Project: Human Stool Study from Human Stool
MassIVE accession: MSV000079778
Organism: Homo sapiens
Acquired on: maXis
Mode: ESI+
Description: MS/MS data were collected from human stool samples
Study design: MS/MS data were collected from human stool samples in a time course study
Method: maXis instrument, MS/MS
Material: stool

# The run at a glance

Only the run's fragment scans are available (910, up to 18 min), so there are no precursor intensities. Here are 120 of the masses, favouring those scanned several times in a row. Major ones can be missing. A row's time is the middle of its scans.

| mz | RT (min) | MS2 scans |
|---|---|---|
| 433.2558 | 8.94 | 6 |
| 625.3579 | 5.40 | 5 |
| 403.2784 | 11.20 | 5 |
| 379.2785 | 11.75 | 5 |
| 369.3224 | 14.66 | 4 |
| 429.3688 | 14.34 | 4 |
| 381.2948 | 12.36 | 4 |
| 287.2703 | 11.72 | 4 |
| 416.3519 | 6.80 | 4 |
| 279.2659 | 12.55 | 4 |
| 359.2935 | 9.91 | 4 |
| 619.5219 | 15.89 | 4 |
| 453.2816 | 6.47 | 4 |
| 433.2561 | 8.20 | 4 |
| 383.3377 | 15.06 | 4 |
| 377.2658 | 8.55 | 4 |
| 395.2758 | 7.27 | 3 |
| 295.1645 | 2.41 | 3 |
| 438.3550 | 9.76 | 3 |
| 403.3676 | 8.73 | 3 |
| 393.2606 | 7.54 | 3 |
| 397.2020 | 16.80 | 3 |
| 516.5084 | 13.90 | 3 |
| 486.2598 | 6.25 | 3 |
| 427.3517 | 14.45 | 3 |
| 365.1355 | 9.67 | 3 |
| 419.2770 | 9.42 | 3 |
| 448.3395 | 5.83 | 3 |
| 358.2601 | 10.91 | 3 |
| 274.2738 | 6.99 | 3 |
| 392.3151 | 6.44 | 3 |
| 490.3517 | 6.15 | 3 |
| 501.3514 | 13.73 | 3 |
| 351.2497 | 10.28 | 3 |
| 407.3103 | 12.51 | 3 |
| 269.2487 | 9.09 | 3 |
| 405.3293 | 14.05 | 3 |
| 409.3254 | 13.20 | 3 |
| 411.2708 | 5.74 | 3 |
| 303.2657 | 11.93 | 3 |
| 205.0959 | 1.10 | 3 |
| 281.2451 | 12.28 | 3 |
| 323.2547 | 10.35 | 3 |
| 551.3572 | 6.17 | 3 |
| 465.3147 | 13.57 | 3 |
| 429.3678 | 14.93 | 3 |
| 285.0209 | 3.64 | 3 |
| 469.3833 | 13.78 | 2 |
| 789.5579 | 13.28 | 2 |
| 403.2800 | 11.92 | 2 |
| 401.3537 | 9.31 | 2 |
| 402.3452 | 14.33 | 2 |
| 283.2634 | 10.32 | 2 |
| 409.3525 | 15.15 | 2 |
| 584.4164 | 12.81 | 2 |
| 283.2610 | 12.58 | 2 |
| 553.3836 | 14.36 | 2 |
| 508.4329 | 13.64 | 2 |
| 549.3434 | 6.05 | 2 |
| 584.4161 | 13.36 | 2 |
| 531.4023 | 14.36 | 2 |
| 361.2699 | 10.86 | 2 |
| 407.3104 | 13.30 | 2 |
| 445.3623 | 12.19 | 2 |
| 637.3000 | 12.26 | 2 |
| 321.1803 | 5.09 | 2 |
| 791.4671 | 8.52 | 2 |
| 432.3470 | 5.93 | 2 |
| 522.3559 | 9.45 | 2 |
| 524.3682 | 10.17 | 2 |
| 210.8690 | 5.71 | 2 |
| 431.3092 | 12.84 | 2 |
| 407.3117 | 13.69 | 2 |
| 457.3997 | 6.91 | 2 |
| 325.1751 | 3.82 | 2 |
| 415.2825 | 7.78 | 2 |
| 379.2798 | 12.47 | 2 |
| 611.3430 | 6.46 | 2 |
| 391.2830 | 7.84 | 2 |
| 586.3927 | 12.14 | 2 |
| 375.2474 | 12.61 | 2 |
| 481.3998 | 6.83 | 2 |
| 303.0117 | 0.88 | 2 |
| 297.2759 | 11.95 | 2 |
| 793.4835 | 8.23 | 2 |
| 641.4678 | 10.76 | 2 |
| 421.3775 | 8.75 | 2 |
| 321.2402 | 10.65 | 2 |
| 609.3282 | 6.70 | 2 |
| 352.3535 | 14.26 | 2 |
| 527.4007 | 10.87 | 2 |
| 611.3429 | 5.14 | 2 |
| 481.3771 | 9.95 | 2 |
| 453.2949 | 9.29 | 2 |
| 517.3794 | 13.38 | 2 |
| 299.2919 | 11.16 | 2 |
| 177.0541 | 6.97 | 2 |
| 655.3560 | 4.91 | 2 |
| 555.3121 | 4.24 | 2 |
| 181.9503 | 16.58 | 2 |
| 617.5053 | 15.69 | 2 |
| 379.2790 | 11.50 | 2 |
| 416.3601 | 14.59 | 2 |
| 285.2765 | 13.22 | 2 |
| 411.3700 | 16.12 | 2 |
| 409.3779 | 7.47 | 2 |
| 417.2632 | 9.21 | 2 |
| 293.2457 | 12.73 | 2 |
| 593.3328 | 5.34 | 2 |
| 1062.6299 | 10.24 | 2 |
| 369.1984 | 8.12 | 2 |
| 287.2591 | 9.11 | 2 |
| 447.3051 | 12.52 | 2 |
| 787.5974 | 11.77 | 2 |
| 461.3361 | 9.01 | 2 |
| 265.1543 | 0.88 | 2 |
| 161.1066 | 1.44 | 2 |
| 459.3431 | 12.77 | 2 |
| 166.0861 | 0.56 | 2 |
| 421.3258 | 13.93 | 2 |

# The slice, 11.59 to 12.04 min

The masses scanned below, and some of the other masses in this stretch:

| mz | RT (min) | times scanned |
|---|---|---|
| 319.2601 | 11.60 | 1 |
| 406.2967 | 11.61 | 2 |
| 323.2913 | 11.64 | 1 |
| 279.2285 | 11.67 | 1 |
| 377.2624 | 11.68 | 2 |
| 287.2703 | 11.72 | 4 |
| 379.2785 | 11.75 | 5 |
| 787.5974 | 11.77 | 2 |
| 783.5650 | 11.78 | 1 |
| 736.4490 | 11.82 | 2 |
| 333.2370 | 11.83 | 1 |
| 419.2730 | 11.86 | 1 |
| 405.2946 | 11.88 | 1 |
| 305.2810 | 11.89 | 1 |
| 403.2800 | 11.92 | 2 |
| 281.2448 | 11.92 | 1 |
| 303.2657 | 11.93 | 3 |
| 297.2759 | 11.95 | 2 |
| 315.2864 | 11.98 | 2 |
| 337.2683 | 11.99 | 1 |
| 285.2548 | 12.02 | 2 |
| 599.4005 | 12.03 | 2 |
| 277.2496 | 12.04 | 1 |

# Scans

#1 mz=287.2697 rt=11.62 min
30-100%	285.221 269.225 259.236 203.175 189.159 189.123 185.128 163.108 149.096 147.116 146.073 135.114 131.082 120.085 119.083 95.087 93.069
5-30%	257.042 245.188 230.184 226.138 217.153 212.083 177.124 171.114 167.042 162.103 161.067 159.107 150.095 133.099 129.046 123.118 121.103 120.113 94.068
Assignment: By mass alone: 95.087 C7H11+.

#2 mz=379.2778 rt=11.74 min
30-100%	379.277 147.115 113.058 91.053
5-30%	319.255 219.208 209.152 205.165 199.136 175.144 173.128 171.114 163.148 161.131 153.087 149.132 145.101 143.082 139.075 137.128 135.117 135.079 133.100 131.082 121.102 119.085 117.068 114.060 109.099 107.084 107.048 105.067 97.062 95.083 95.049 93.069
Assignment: Tentative formulas, best first: C18H39N2O6+ 0.16. Precursor loses C2H4O2 to 319.255. By mass alone: 135.117 C10H15+, 121.102 C9H13+.

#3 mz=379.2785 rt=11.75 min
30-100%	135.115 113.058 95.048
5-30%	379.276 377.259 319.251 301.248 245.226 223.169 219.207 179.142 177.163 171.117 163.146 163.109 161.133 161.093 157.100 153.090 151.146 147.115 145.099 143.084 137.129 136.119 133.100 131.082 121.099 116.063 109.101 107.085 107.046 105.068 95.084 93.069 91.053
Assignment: Best ion formula, uncertain: C23H39O4+.
Possible structures for C23H38O4 [M+H]+ (probability): 49% Persenone A, CCCCCC=CCC=CCCCCCC=CC(=O)CC(O)COC(C)=O; 51% none of these
Annotated peaks: 301.248: C21H33O+ (loss of C2H6O3); 245.226: C18H29+ (loss of C5H10O4); 223.169: C14H23O2+ (loss of C9H16O2); 179.142: C12H19O+; 177.163: C13H21+; 171.117: C13H15+; 163.146: C12H19+; 163.109: C11H15O+; 161.133: C12H17+; 157.100: C12H13+; 153.090: C9H13O2+; 151.146: C11H19+; 147.115: C11H15+; 145.099: C11H13+; 143.084: C11H11+; 135.115: C10H15+; 133.100: C10H13+; 121.099: C9H13+; 113.058: C6H9O2+; 109.101: C8H13+; 107.085: C8H11+; 105.068: C8H9+; 95.084: C7H11+; 95.048: C6H7O+; 93.069: C7H9+; 91.053: C7H7+

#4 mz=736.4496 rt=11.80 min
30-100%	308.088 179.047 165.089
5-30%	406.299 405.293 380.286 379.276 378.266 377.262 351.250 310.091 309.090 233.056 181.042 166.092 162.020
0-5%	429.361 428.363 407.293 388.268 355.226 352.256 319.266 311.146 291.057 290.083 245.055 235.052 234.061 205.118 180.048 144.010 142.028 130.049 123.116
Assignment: C39H66N3O8S+; most likely C39H65N3O8S as [M+H]+. No structure assigned.
Annotated peaks: 181.042: C8H9N2OS+; 165.089: C10H13O2+; 162.020: C5H8NO3S+; 144.010: C5H6NO2S+

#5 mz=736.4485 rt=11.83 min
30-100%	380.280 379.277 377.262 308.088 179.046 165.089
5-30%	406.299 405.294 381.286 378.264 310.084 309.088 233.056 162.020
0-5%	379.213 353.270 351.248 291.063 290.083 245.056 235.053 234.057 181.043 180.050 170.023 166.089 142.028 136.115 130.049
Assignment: Best ion formula, uncertain: C39H66N3O8S+.
Annotated peaks: 406.299: C21H44NO4S+; 166.089: C6H16NO2S+; 165.089: C10H13O2+; 162.020: C5H8NO3S+

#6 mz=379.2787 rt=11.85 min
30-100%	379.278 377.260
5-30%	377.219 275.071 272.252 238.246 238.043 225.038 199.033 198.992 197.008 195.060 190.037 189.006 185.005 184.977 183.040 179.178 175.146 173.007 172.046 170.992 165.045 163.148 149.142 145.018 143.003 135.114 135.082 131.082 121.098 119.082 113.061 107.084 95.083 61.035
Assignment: Best ion formula, uncertain: C23H39O4+. This scan alone may not settle the call. Much of the strong signal is not assigned to this ion.

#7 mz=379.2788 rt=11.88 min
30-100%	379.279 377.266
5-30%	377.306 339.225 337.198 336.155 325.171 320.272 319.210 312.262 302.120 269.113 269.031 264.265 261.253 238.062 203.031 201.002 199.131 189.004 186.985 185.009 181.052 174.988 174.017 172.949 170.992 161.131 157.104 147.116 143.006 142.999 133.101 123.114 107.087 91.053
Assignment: Best ion formula, uncertain: C23H39O4+. This scan alone may not settle the call. Much of the strong signal is not assigned to this ion.

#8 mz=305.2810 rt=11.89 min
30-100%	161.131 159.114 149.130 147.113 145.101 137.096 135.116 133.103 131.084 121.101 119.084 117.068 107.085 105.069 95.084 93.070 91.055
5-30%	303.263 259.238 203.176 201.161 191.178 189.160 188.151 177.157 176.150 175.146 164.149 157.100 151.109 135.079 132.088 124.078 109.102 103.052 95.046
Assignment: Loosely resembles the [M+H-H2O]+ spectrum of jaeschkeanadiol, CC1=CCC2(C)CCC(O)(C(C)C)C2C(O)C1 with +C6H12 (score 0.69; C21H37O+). Tentative formulas, best first: C21H37O+ 0.48. Precursor loses C2H6O to 259.238.

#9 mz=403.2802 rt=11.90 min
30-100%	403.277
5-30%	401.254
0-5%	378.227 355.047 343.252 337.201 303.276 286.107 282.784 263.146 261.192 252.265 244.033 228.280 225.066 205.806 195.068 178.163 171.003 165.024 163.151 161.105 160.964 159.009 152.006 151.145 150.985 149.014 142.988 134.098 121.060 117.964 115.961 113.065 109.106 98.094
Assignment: Best ion formula, uncertain: C25H39O4+. This scan alone may not settle the call.

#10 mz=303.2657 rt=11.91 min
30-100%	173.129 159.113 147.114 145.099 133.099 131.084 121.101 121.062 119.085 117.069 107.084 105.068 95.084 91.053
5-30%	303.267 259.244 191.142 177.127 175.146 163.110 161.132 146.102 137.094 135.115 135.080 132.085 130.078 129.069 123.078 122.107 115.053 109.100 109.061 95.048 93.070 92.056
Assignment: Composition C21H35O+; not identified further.
Annotated peaks: 303.267: precursor; 191.142: C13H19O+ (loss of C8H16); 177.127: C12H17O+ (loss of C9H18); 175.146: C13H19+ (loss of C8H16O); 163.110: C11H15O+ (loss of C10H20); 161.132: C12H17+ (loss of C9H18O); 147.114: C11H15+ (loss of C10H20O); 145.099: C11H13+ (loss of C10H22O); 137.094: C9H13O+ (loss of C12H22); 135.115: C10H15+ (loss of C11H20O); 135.080: C9H11O+ (loss of C12H24); 133.099: C10H13+ (loss of C11H22O); 131.084: C10H11+ (loss of C11H24O); 129.069: C10H9+; 123.078: C8H11O+ (loss of C13H24); 121.101: C9H13+ (loss of C12H22O); 119.085: C9H11+ (loss of C12H24O); 117.069: C9H9+ (loss of C12H26O); 115.053: C9H7+; 109.100: C8H13+ (loss of C13H22O); 107.084: C8H11+ (loss of C13H24O); 105.068: C8H9+ (loss of C13H26O); 95.084: C7H11+; 95.048: C6H7O+; 93.070: C7H9+; 91.053: C7H7+

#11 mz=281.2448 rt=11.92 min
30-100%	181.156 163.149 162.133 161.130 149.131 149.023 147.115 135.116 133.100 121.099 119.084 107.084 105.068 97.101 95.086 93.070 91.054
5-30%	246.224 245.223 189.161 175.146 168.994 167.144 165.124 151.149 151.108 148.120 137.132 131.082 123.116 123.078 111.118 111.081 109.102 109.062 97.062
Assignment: C18H33O2+; most likely C18H32O2 as [M+H]+. No structure assigned. Likely class: Fatty Acyls.
Annotated peaks: 245.223: C18H29+ (loss of 2 H2O); 181.156: C12H21O+ (loss of C6H12O); 167.144: C11H19O+ (loss of C7H14O); 163.149: C12H19+ (loss of C6H14O2); 151.149: C11H19+ (loss of C7H14O2); 149.131: C11H17+ (loss of C7H16O2); 147.115: C11H15+; 137.132: C10H17+ (loss of C8H16O2); 135.116: C10H15+ (loss of C8H18O2); 133.100: C10H13+; 123.116: C9H15+ (loss of C9H18O2); 123.078: C8H11O+ (loss of C10H22O); 119.084: C9H11+; 111.118: C8H15+ (loss of C10H18O2); 111.081: C7H11O+ (loss of C11H22O); 109.102: C8H13+ (loss of C10H20O2); 109.062: C7H9O+ (loss of C11H24O); 107.084: C8H11+ (loss of C10H22O2); 105.068: C8H9+; 97.101: C7H13+ (loss of C11H20O2); 95.086: C7H11+ (loss of C11H22O2); 93.070: C7H9+ (loss of C11H24O2); 91.054: C7H7+

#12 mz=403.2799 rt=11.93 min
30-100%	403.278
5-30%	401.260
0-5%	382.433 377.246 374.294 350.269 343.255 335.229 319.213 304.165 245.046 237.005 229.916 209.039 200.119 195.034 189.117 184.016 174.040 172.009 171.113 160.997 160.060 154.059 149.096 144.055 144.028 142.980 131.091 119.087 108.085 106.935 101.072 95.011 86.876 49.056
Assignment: Best ion formula, uncertain: C25H39O4+. This scan alone may not settle the call.

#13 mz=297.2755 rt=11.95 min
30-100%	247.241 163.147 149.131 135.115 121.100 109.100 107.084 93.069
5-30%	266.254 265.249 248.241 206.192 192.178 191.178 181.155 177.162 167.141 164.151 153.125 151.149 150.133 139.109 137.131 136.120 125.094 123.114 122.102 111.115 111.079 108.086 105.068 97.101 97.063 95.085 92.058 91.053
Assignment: Tentatively the lipid FA 18:1 methyl ester (C19H36O2, [M+H]+).
Annotated peaks: 265.249: C18H33O+ (loss of CH4O); 247.241: C18H31+; 167.141: C11H19O+ (loss of C8H18O); 163.147: C12H19+; 153.125: C10H17O+ (loss of C9H20O); 151.149: C11H19+ (loss of C8H18O2); 149.131: C11H17+; 139.109: C9H15O+ (loss of C10H22O); 137.131: C10H17+ (loss of C9H20O2); 135.115: C10H15+; 125.094: C8H13O+ (loss of C11H24O); 121.100: C9H13+; 111.115: C8H15+ (loss of C11H22O2); 111.079: C7H11O+ (loss of C12H26O); 109.100: C8H13+ (loss of C11H24O2); 107.084: C8H11+; 105.068: C8H9+; 97.101: C7H13+; 97.063: C6H9O+; 95.085: C7H11+; 93.069: C7H9+; 91.053: C7H7+

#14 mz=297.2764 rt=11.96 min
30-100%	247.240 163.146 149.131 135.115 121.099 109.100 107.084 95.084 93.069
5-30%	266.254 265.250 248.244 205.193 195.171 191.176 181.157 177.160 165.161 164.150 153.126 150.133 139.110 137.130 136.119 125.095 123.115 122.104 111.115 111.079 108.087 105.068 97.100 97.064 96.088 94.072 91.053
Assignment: Tentatively the lipid FA 18:1 methyl ester (C19H36O2, [M+H]+).
Annotated peaks: 265.250: C18H33O+ (loss of CH4O); 247.240: C18H31+; 195.171: C13H23O+ (loss of C6H14O); 181.157: C12H21O+ (loss of C7H16O); 163.146: C12H19+; 153.126: C10H17O+ (loss of C9H20O); 149.131: C11H17+; 139.110: C9H15O+ (loss of C10H22O); 137.130: C10H17+ (loss of C9H20O2); 135.115: C10H15+; 125.095: C8H13O+ (loss of C11H24O); 123.115: C9H15+ (loss of C10H22O2); 121.099: C9H13+; 111.115: C8H15+ (loss of C11H22O2); 111.079: C7H11O+ (loss of C12H26O); 109.100: C8H13+ (loss of C11H24O2); 107.084: C8H11+; 105.068: C8H9+; 97.100: C7H13+; 97.064: C6H9O+; 95.084: C7H11+; 93.069: C7H9+; 91.053: C7H7+

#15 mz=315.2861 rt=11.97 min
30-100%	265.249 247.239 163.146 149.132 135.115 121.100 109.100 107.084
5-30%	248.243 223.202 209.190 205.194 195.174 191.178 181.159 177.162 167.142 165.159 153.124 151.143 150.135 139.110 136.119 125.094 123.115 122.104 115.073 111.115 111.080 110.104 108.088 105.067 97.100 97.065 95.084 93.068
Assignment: C19H39O3+; most likely C19H38O3 as [M+H]+. No structure assigned. Likely class: Fatty Acyls.
Annotated peaks: 265.249: C18H33O+; 247.239: C18H31+; 167.142: C11H19O+; 163.146: C12H19+; 149.132: C11H17+; 139.110: C9H15O+; 135.115: C10H15+; 125.094: C8H13O+; 123.115: C9H15+; 121.100: C9H13+; 111.115: C8H15+; 111.080: C7H11O+; 109.100: C8H13+; 107.084: C8H11+; 97.100: C7H13+; 97.065: C6H9O+; 95.084: C7H11+; 93.068: C7H9+

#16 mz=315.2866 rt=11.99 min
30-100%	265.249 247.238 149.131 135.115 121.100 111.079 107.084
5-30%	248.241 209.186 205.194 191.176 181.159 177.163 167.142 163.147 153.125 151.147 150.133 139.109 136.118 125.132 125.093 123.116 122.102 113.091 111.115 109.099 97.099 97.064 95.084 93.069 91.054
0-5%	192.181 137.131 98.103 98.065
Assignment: C19H39O3+; most likely C19H38O3 as [M+H]+. No structure assigned. Likely class: Fatty Acyls.
Annotated peaks: 265.249: C18H33O+; 247.238: C18H31+; 167.142: C11H19O+; 163.147: C12H19+; 153.125: C10H17O+; 151.147: C11H19+; 149.131: C11H17+; 137.131: C10H17+; 135.115: C10H15+; 125.132: C9H17+ (loss of C10H22O3); 123.116: C9H15+; 121.100: C9H13+; 111.115: C8H15+; 111.079: C7H11O+; 107.084: C8H11+; 97.099: C7H13+; 97.064: C6H9O+; 95.084: C7H11+; 93.069: C7H9+; 91.054: C7H7+

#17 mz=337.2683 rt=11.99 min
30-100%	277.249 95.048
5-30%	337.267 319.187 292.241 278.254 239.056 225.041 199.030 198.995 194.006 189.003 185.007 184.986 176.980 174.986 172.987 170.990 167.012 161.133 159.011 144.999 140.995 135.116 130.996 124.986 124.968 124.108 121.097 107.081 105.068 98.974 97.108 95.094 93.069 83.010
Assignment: Comes out with scan 15, and together they fit one molecule, C19H38O3, as [M+H]+ there and [M+Na]+ here. So this ion is probably C19H38NaO3+.

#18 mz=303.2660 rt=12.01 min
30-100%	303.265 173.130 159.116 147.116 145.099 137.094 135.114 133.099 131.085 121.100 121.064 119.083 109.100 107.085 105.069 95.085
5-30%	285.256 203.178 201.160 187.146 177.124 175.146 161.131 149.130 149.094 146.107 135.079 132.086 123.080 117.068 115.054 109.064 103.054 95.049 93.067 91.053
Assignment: Composition C21H35O+; not identified further.
Annotated peaks: 303.265: precursor; 285.256: C21H33+ (loss of H2O); 203.178: C15H23+ (loss of C6H12O); 187.146: C14H19+ (loss of C7H16O); 177.124: C12H17O+ (loss of C9H18); 175.146: C13H19+ (loss of C8H16O); 173.130: C13H17+ (loss of C8H18O); 161.131: C12H17+ (loss of C9H18O); 159.116: C12H15+ (loss of C9H20O); 149.130: C11H17+ (loss of C10H18O); 149.094: C10H13O+ (loss of C11H22); 147.116: C11H15+ (loss of C10H20O); 145.099: C11H13+ (loss of C10H22O); 137.094: C9H13O+ (loss of C12H22); 135.114: C10H15+ (loss of C11H20O); 135.079: C9H11O+ (loss of C12H24); 133.099: C10H13+ (loss of C11H22O); 131.085: C10H11+ (loss of C11H24O); 123.080: C8H11O+ (loss of C13H24); 121.100: C9H13+ (loss of C12H22O); 121.064: C8H9O+ (loss of C13H26); 119.083: C9H11+ (loss of C12H24O); 117.068: C9H9+ (loss of C12H26O); 115.054: C9H7+; 109.100: C8H13+ (loss of C13H22O); 109.064: C7H9O+ (loss of C14H26); 107.085: C8H11+ (loss of C13H24O); 105.069: C8H9+ (loss of C13H26O); 103.054: C8H7+; 95.085: C7H11+; 95.049: C6H7O+; 91.053: C7H7+

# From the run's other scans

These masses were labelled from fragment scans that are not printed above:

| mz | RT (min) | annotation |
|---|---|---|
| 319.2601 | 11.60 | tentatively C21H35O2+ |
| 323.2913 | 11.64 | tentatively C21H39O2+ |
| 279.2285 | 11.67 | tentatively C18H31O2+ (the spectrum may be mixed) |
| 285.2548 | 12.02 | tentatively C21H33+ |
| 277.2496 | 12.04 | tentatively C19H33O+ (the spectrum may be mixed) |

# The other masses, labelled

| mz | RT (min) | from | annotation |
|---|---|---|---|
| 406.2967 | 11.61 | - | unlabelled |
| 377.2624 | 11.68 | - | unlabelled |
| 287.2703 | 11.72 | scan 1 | unlabelled |
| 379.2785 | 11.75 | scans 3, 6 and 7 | tentatively C23H39O4+ |
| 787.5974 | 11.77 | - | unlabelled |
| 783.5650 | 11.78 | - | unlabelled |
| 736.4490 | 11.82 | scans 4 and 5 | probably C39H65N3O8S [M+H]+ |
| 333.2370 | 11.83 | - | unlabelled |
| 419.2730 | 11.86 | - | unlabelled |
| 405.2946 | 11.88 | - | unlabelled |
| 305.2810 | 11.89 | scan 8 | unlabelled |
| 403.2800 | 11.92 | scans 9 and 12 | tentatively C25H39O4+ |
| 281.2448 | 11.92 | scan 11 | probably C18H32O2 [M+H]+ |
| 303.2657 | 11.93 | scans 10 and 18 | C21H35O+ |
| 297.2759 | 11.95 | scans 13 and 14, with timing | tentatively FA 18:1 methyl ester, C19H36O2 [M+H]+, though it may just be [M+H-H2O]+ of the molecule that gives 315.2864 (C19H38O3) |
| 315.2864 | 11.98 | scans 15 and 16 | probably C19H38O3 [M+H]+ |
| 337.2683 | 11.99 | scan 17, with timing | probably [M+Na]+ of the molecule that gives 315.2864 (C19H38O3) |
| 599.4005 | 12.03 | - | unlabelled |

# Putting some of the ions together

- At 11.98 min, 2 masses probably come from one molecule, C19H38O3: 315.2864 [M+H]+ and 337.2683 [M+Na]+.